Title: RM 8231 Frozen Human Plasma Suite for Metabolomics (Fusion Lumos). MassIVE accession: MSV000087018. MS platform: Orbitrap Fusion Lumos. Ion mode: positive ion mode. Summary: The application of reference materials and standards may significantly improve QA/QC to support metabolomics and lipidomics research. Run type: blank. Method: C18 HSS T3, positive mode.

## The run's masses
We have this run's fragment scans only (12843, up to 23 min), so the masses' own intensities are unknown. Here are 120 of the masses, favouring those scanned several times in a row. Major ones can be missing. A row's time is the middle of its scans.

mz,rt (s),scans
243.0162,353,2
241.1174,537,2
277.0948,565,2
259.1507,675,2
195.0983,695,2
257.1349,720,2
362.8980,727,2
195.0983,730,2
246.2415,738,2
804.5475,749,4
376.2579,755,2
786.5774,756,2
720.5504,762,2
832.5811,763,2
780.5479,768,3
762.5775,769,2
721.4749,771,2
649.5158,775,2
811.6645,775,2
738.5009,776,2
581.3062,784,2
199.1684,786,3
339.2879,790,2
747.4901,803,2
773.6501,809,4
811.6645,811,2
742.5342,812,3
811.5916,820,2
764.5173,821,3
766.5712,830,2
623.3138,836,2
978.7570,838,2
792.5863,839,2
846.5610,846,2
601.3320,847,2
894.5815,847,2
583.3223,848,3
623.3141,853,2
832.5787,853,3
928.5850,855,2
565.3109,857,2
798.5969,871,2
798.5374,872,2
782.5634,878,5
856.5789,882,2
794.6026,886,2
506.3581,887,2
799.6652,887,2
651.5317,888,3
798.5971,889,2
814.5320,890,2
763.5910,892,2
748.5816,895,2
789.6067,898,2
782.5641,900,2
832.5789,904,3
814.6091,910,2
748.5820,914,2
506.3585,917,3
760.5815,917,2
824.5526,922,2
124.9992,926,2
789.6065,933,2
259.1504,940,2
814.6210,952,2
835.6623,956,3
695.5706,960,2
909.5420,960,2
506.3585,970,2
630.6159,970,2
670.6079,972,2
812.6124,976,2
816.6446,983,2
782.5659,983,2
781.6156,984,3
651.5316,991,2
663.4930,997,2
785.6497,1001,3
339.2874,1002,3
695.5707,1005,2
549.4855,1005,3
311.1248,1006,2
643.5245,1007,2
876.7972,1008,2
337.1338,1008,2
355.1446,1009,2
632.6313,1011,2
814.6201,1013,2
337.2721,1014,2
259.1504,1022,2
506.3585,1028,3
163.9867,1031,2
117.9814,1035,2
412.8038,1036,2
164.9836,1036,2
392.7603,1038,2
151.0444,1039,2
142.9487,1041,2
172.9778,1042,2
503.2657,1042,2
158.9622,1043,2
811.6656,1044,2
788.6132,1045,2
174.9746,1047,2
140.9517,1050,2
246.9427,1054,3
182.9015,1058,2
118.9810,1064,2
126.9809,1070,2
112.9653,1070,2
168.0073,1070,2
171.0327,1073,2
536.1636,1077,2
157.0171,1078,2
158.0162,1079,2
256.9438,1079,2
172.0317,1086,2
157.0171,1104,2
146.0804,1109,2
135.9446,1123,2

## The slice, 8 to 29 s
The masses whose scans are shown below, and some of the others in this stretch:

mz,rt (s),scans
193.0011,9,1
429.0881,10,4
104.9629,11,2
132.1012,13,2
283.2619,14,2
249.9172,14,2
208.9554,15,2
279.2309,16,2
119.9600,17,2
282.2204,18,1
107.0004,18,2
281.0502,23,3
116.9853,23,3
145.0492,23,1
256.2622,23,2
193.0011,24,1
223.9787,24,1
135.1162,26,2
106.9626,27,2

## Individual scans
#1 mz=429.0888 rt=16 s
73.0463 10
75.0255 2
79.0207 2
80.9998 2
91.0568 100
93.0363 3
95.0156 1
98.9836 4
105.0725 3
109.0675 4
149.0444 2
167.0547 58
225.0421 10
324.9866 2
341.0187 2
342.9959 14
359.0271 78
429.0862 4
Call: Likely siloxane background ion.

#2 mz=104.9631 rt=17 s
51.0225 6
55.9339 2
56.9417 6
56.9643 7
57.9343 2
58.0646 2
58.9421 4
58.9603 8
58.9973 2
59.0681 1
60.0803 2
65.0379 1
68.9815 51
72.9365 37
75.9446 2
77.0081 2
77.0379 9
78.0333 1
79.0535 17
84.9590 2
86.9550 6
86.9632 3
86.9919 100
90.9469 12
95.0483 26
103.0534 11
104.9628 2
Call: Precursor loses CH4O to 72.9365. No formula scored well. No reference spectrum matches.

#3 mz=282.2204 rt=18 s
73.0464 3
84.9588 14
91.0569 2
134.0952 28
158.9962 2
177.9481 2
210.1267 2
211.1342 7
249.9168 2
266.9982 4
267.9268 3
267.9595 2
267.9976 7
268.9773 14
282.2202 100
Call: Composition C20H28N+; not identified further.

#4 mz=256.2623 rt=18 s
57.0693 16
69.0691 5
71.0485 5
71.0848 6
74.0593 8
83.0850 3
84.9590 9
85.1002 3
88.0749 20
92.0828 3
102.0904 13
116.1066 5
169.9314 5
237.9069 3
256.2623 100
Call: Likely Palmitamide, CCCCCCCCCCCCCCCC(N)=O or a close isomer (C16H33NO, [M+H]+). Likely class: Fatty Acyls.
Annotated peaks:
  57.0693: C4H9+ (C12H25NO lost)
  69.0691: C5H9+ (C11H25NO lost)
  71.0485: C4H7O+ (C12H27N lost)
  71.0848: C5H11+ (C11H23NO lost)
  74.0593: C3H8NO+ (C13H26 lost)
  83.0850: C6H11+ (C10H23NO lost)
  85.1002: C6H13+ (C10H21NO lost)
  88.0749: C4H10NO+ (C12H24 lost)
  102.0904: C5H12NO+ (C11H22 lost)
  116.1066: C6H14NO+ (C10H20 lost)
  256.2623: C16H34NO+ (precursor)

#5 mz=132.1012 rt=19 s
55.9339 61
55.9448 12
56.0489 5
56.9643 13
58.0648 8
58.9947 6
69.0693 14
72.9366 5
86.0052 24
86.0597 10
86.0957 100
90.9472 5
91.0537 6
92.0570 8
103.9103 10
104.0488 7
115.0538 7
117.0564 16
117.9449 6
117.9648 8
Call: [M+H]+ of C6H13NO2; a weak lead is Isoleucine, CCC(C)C(N)C(=O)O or something close to it. Some main peaks are unassigned, so the spectrum may be mixed.

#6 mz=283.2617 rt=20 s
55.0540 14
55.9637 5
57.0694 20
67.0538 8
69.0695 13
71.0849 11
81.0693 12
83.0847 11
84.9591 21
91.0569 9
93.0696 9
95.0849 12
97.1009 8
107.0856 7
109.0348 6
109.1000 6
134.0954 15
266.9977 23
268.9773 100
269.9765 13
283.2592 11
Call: Composition C18H35O2+; not identified further.

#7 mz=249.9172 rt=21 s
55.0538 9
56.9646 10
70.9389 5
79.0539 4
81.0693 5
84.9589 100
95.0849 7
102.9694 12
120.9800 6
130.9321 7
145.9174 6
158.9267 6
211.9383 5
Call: No formula scored well. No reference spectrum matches.

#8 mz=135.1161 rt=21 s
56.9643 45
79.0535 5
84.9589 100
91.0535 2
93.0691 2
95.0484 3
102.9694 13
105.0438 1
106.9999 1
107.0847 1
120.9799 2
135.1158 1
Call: Best ion formula, uncertain: C10H15+. Another ion of the same compound would help confirm this. Some main peaks are unassigned, so the spectrum may be mixed.

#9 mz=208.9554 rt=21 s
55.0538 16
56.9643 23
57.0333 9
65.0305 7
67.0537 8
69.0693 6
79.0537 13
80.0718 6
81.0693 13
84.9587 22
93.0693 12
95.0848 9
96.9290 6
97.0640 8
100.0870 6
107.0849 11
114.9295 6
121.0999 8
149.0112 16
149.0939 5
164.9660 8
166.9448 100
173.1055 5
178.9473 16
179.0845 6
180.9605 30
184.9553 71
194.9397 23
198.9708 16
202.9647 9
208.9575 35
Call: Precursor loses CO to 180.9605, C2H2O to 166.9448. No formula scored well. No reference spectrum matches.

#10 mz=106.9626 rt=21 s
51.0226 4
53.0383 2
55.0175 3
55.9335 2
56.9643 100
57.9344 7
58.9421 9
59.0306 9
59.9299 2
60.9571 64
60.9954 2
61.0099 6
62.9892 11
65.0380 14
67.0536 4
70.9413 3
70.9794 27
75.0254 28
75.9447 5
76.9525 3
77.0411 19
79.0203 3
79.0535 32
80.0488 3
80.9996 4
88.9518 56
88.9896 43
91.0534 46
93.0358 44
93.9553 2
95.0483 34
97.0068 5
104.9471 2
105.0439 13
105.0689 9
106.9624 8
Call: Precursor loses H2O to 88.9518, CH2O2 to 60.9571. No formula scored well. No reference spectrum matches.

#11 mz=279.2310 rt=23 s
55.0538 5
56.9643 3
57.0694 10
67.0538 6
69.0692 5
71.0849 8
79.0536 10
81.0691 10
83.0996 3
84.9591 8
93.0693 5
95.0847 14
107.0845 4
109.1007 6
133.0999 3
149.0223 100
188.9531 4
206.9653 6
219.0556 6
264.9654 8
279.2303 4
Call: Composition C18H31O2+; not identified further. Some main peaks are unassigned, so the spectrum may be mixed.

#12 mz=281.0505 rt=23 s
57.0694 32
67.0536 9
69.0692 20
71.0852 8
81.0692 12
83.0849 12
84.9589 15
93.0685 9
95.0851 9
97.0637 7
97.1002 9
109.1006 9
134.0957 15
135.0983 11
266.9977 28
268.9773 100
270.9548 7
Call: Likely siloxane background ion. A better scan would help confirm this.

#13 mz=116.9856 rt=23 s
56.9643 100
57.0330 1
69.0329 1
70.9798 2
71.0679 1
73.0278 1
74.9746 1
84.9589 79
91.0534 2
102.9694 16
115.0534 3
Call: Likely inorganic or metal-containing ion.

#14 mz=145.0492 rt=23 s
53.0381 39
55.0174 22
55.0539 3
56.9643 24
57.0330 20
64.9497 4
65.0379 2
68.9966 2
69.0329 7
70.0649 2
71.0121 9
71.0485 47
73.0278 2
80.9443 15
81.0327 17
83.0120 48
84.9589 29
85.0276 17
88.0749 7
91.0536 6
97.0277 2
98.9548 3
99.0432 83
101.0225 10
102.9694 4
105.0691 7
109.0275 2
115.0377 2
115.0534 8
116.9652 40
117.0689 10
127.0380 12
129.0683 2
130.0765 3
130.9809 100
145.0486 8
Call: Composition C6H9O4+; not identified further.
Annotated peaks:
  53.0381: C4H5+ (C2H4O4 lost)
  55.0174: C3H3O+ (C3H6O3 lost)
  57.0330: C3H5O+ (C3H4O3 lost)
  69.0329: C4H5O+ (C2H4O3 lost)
  71.0121: C3H3O2+ (C3H6O2 lost)
  71.0485: C4H7O+ (C2H2O3 lost)
  81.0327: C5H5O+ (CH2O2 + H2O lost)
  83.0120: C4H3O2+ (C2H6O2 lost)
  85.0276: C4H5O2+ (C2H4O2 lost)
  99.0432: C5H7O2+ (CH2O2 lost)
  101.0225: C4H5O3+ (C2H4O lost)
  127.0380: C6H7O3+ (H2O lost)
  145.0486: C6H9O4+ (precursor)

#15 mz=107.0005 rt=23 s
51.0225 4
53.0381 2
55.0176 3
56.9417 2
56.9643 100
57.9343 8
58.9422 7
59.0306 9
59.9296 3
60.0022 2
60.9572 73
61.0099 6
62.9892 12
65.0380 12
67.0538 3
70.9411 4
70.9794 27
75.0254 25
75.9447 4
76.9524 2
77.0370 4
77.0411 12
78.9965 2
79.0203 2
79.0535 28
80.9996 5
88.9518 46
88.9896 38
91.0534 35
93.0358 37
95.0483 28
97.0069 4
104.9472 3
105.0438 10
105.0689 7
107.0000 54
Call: Precursor loses H2O to 88.9896, 2 H2O to 70.9794. No formula scored well. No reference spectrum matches.

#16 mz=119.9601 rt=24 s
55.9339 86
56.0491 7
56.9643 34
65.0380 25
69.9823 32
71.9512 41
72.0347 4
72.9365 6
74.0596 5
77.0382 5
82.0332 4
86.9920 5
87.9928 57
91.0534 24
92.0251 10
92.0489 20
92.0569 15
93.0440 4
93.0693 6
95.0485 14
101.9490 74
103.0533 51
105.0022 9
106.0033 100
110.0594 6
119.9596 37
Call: Precursor loses H2O to 101.9490. No formula scored well. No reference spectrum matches.

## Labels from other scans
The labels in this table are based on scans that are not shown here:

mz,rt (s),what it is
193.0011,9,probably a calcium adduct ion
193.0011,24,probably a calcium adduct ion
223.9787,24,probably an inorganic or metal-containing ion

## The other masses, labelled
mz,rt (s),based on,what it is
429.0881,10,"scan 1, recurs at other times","probably a siloxane background ion (perhaps background, or a peak's tail)"
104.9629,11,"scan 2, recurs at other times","unlabelled (perhaps background, or a peak's tail)"
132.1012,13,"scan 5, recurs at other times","tentatively Isoleucine or an isomer, C6H13NO2 [M+H]+ (the spectrum may be mixed) (perhaps background, or a peak's tail)"
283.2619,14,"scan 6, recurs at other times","probably C18H35O2+ (perhaps background, or a peak's tail)"
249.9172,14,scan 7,unlabelled
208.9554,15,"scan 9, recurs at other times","unlabelled (perhaps background, or a peak's tail)"
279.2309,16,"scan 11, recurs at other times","probably C18H31O2+ (the spectrum may be mixed) (perhaps background, or a peak's tail)"
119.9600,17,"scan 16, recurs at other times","unlabelled (perhaps background, or a peak's tail)"
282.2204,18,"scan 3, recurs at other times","probably C20H28N+ (perhaps background, or a peak's tail)"
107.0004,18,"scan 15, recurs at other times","unlabelled (perhaps background, or a peak's tail)"
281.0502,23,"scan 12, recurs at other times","probably a siloxane background ion (perhaps background, or a peak's tail)"
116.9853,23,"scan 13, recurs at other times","probably an inorganic or metal-containing ion (perhaps background, or a peak's tail)"
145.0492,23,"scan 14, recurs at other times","C6H9O4+ (perhaps background, or a peak's tail)"
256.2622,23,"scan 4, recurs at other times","likely Palmitamide or an isomer, C16H33NO [M+H]+, usually a lab contaminant (perhaps background, or a peak's tail)"
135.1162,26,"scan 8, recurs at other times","tentatively C10H15+ (the spectrum may be mixed) (perhaps background, or a peak's tail)"
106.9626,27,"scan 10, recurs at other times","unlabelled (perhaps background, or a peak's tail)"